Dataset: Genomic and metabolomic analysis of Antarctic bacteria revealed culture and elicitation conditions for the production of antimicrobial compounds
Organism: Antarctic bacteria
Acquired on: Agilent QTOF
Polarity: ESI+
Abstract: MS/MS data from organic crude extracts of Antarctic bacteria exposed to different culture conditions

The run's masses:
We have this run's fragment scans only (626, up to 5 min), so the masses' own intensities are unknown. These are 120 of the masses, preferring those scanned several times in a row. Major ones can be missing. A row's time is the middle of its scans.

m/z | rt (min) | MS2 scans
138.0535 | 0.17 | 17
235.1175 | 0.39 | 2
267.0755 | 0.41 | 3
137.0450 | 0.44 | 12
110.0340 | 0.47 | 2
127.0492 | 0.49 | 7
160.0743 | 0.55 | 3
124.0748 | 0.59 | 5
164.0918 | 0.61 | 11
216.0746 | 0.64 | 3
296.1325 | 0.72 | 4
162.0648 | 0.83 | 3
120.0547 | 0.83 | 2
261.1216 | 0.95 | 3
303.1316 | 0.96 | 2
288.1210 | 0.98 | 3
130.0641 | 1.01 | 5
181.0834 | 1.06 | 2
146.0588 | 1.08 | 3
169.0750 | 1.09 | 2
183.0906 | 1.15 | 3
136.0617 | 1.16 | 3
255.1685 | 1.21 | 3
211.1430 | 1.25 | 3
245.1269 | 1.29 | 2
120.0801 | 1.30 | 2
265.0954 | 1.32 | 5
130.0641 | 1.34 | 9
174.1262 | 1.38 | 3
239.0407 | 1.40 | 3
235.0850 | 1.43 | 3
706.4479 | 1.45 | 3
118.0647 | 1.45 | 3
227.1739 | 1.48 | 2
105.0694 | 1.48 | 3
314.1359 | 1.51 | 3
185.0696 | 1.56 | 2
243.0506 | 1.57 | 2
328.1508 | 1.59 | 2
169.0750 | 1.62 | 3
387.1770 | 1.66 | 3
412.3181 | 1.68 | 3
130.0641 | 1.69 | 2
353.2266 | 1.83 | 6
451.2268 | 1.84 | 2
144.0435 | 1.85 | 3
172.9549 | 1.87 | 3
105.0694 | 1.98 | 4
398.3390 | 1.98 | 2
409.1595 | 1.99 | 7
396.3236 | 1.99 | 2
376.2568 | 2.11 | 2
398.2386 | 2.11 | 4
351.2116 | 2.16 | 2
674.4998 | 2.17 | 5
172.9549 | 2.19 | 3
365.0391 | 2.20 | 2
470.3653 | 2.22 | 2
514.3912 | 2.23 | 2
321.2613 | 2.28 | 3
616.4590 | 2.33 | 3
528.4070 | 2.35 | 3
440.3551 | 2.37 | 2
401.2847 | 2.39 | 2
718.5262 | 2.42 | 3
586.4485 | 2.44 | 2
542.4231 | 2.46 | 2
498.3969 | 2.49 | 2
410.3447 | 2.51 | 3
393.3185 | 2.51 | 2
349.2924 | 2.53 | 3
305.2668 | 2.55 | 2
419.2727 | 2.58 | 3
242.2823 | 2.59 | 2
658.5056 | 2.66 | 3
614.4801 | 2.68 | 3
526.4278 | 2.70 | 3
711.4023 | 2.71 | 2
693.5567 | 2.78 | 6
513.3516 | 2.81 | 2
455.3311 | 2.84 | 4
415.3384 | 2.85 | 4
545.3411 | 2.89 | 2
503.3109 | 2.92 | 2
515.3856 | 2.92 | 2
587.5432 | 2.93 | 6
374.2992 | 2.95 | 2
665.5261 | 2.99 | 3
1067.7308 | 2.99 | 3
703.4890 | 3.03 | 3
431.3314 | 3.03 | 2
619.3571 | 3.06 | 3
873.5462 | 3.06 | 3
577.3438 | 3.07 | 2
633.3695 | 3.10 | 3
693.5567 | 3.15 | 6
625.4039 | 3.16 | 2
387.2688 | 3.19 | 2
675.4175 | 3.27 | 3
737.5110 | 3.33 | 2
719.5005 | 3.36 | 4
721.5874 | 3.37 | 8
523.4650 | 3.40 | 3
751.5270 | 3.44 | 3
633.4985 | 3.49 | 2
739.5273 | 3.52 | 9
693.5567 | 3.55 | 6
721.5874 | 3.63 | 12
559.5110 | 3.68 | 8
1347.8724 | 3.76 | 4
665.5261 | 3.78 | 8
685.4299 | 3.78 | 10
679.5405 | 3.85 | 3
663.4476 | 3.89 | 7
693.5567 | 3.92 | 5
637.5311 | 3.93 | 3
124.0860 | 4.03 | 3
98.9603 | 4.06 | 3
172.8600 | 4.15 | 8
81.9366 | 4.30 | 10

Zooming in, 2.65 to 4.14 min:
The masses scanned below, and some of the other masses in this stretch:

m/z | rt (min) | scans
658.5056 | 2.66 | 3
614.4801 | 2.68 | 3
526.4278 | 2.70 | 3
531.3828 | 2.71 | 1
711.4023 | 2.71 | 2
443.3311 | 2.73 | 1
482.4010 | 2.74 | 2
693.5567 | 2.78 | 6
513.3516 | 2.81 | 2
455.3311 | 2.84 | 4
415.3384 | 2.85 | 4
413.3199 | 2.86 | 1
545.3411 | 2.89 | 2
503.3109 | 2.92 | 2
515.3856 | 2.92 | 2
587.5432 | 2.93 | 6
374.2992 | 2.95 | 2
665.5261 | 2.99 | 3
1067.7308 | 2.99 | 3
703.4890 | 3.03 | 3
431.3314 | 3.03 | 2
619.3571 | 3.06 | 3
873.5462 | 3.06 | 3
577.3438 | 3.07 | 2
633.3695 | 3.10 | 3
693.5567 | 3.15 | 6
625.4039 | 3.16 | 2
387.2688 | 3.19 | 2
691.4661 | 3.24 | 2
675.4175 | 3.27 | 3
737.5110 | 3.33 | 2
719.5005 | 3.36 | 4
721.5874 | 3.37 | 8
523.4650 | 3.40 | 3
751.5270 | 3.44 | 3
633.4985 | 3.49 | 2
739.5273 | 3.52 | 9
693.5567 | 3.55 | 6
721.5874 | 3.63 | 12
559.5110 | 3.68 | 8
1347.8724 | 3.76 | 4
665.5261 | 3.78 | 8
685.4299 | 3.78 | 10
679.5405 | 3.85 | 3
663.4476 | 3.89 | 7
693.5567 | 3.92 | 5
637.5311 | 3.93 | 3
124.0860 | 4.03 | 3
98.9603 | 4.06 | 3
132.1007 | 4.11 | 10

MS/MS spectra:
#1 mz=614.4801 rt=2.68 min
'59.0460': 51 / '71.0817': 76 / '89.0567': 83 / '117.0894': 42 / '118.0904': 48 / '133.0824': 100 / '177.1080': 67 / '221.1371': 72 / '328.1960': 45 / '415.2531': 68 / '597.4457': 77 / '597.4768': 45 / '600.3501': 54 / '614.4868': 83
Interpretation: Ion formula probably C31H68NO10+. Some main peaks are unassigned, so the spectrum may be mixed.

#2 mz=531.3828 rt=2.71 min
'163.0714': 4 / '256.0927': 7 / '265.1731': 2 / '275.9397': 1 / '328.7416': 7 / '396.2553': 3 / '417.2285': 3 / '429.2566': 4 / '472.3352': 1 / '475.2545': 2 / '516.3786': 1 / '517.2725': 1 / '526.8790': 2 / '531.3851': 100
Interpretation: The ion is C27H56NaO8+. This ion alone may not settle the call.

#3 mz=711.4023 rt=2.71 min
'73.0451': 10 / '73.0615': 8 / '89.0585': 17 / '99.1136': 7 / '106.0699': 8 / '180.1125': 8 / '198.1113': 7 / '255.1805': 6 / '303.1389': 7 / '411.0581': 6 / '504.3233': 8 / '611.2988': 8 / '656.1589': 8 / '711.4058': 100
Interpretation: Small ions: 89.0585 C4H9O2+. Often a marker: 89.0585 (polyethylene glycol unit); isomers are possible.

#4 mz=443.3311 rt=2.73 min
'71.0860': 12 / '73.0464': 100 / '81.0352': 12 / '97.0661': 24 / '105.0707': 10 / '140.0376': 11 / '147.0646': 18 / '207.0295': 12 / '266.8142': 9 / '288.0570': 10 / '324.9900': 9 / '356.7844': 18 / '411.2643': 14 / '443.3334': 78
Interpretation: Reads as siloxane background ion. A better scan would help confirm this.

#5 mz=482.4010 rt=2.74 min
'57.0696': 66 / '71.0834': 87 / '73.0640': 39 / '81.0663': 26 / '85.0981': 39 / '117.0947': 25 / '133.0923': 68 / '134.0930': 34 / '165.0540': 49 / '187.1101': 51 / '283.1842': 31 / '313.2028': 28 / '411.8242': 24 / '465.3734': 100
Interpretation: Ion formula probably C25H56NO7+. A better scan would help confirm this.

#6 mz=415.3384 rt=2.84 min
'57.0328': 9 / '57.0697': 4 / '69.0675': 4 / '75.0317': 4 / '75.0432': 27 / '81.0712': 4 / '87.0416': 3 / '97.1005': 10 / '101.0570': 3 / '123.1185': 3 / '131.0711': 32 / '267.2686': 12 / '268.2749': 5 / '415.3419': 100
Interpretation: Likely formula C24H46O5 ([M+H]+, ion C24H47O5+).
Annotated peaks: 57.0328 C3H5O+ | 57.0697 C4H9+ | 75.0432 C3H7O2+ | 81.0712 C6H9+ | 97.1005 C7H13+ | 131.0711 C6H11O3+ | 267.2686 C18H35O+ (C6H12O4 lost) | 415.3419 precursor

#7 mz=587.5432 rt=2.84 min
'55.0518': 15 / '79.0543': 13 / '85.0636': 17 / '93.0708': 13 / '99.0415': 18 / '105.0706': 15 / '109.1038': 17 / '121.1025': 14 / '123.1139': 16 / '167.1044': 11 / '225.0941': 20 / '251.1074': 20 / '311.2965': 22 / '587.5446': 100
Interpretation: Ion formula probably C36H72N2NaO2+. This ion alone may not settle the call.
Annotated peaks: 79.0543 C6H7+ | 85.0636 C5H9O+ | 93.0708 C7H9+ | 99.0415 C3H8NaO2+ | 105.0706 C8H9+ | 311.2965 C20H39O2+ | 587.5446 precursor

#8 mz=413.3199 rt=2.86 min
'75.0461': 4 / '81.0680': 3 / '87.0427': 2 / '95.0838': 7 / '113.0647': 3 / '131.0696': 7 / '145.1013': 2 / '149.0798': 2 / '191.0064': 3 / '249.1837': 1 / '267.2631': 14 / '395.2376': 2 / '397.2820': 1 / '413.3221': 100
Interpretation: The ion is C24H45O5+. A better scan would help confirm this.

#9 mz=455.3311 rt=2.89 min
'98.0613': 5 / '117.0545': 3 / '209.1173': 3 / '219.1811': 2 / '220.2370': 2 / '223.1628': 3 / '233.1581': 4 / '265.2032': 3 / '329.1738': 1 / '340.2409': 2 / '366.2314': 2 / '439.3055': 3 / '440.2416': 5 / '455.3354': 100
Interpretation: Ion formula probably C24H48NaO6+. A better scan would help confirm this.

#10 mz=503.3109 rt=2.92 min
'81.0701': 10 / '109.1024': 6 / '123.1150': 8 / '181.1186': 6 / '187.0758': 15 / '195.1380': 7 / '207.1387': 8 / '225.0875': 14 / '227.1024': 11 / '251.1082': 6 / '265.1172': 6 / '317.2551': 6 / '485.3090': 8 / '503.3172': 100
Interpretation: Small ions: 109.1024 C8H13+, 81.0701 C6H9+. Ranked ion formulas (unconfirmed): C28H43N2O6+ 0.12.

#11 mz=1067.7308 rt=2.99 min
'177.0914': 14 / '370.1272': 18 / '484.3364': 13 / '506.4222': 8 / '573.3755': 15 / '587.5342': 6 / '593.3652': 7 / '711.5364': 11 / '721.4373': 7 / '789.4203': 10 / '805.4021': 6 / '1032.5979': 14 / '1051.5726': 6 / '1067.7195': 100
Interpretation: Ion formula probably C54H99N8O13+. This ion alone may not settle the call.
Annotated peaks: 177.0914 C11H13O2+ | 1067.7195 precursor

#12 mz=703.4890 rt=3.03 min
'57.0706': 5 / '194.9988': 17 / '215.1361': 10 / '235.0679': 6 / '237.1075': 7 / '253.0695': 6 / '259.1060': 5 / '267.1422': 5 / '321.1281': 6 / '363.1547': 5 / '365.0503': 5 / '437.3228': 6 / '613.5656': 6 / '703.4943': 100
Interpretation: Small ions: 57.0706 C4H9+.

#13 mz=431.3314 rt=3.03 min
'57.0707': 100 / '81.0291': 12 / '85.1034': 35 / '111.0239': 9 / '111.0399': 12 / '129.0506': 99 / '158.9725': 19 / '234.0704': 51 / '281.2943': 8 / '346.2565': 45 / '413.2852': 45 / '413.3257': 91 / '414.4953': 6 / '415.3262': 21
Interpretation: Ion formula probably C24H47O6+. A better scan would help confirm this.

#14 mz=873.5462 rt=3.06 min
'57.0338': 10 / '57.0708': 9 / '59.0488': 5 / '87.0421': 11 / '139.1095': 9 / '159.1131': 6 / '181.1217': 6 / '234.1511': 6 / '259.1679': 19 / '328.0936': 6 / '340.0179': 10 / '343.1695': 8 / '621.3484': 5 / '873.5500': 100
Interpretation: Small ions: 59.0488 C3H7O+, 57.0708 C4H9+, 57.0338 C3H5O+.

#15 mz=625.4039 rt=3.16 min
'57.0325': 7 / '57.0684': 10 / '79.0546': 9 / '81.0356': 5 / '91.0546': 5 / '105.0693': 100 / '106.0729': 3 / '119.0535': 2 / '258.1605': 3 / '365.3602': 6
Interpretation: Small ions: 79.0546 C6H7+, 57.0684 C4H9+, 57.0325 C3H5O+.

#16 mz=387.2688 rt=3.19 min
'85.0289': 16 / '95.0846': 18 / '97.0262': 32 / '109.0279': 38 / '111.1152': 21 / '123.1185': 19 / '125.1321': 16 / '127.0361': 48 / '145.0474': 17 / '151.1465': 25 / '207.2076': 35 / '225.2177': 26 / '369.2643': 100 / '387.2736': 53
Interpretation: Ion formula probably C21H39O6+.
Annotated peaks: 85.0289 C4H5O2+ | 95.0846 C7H11+ | 109.0279 C6H5O2+ | 111.1152 C8H15+ | 125.1321 C9H17+ | 151.1465 C11H19+ | 369.2643 C21H37O5+ (H2O lost) | 387.2736 precursor

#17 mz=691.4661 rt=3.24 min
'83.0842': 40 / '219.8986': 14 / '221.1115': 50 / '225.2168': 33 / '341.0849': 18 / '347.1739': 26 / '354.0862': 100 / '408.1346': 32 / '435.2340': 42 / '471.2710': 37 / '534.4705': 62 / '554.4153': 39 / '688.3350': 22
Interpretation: Ion formula probably C40H65O9+. The selected precursor is its M+2 isotope peak.

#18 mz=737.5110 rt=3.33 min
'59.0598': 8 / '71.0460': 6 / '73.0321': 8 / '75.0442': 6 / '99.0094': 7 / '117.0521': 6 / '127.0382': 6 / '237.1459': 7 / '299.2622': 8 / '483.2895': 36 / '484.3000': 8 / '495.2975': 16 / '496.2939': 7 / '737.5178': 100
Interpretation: Small ions: 75.0442 C3H7O2+, 59.0598 C2H7N2+.

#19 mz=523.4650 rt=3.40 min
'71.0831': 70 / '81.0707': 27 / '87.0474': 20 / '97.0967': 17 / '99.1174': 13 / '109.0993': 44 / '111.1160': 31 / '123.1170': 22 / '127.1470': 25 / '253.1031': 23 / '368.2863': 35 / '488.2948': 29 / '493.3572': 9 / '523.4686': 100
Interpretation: Ion formula probably C33H63O4+. A better scan would help confirm this.

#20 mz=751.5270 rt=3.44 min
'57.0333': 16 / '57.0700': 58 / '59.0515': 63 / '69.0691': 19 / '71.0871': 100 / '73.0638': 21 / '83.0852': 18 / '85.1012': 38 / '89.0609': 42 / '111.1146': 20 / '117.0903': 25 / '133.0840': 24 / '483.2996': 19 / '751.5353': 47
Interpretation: Small ions: 89.0609 C4H9O2+, 85.1012 C6H13+, 83.0852 C6H11+, 69.0691 C5H9+, 57.0700 C4H9+, 57.0333 C3H5O+. Often a marker: 89.0609 (polyethylene glycol unit); isomers are possible.

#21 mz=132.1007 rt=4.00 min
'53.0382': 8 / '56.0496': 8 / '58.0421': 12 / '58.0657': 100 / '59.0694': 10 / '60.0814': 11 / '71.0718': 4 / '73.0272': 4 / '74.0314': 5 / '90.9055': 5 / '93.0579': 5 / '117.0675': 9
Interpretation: The ion is C6H14NO2+.
Annotated peaks: 53.0382 C4H5+ | 56.0496 C3H6N+ (C3H8O2 lost) | 58.0657 C3H8N+ (C3H6O2 lost) | 60.0814 C3H10N+ (C3H4O2 lost) | 73.0272 C3H5O2+ (C3H9N lost)
Possible structures (probability): (2-hydroxy-3-oxopropyl)-trimethylazanium, C[N+](C)(C)CC(O)C=O as [M]+: 4% | acetyloxymethyl(trimethyl)azanium, CC(=O)OC[N+](C)(C)C as [M]+: 4% | Beta-alanine betaine, C[N+](C)(C)CCC(=O)[O-] as [M]+: 4% | not listed: 88%

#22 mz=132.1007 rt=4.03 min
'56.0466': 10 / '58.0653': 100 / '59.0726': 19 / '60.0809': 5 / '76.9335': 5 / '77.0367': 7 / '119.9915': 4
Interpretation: The ion is C6H14NO2+. Class: Organonitrogen compounds.
Annotated peaks: 58.0653 C3H8N+ (C3H6O2 lost) | 60.0809 C3H10N+ (C3H4O2 lost)
Possible structures for C6H13NO2 [M+H]+ (probability): Beta-alanine betaine, C[N+](C)(C)CCC(=O)[O-]: 50% | not listed: 50%

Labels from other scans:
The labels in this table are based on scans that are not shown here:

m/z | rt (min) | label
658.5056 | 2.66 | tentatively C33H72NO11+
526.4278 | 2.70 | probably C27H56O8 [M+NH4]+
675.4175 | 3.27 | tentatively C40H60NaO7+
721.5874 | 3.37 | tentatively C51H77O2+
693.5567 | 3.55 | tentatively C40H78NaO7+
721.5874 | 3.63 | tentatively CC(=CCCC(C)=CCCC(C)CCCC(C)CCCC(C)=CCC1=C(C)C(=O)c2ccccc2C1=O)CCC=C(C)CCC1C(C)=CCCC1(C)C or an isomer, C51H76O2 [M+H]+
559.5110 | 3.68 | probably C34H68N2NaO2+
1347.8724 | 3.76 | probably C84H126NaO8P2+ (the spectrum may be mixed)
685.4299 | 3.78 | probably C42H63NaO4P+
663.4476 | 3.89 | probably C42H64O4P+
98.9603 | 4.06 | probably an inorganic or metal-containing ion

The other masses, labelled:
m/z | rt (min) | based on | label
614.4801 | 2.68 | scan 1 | tentatively C31H68NO10+ (the spectrum may be mixed)
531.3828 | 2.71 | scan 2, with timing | probably [M+Na]+ of the molecule that gives 526.4278 (C27H56O8)
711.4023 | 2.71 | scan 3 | unlabelled
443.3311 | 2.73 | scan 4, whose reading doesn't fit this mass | unlabelled
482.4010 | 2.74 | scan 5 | tentatively C25H56NO7+
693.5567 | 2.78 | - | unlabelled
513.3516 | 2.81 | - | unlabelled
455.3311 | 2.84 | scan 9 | tentatively C24H48NaO6+
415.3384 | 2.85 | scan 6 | probably C24H46O5 [M+H]+
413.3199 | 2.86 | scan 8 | probably C24H45O5+
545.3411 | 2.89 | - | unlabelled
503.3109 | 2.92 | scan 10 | unlabelled
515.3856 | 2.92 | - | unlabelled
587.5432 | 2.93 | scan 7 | tentatively C36H72N2NaO2+
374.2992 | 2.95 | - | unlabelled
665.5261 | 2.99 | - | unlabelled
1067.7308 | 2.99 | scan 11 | tentatively C54H99N8O13+
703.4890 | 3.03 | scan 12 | unlabelled
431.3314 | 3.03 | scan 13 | tentatively C24H47O6+
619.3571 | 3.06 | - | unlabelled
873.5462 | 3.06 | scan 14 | unlabelled
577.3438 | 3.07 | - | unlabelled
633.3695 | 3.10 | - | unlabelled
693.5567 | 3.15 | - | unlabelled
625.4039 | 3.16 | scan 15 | unlabelled
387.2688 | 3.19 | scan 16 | tentatively C21H39O6+
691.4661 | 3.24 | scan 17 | perhaps an isotope peak of C40H65O9+
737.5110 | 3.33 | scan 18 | unlabelled
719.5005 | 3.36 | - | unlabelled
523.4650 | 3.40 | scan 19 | tentatively C33H63O4+
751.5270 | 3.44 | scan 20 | unlabelled
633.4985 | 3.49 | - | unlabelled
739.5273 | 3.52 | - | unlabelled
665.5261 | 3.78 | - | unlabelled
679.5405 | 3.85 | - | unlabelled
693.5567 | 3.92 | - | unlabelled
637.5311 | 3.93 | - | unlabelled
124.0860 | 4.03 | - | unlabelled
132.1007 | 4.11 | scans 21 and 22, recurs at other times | C6H14NO2+ (perhaps background, or a peak's tail)

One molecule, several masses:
- At 2.70 min, 2 masses probably come from one molecule, C27H56O8: 526.4278 [M+NH4]+ and 531.3828 [M+Na]+.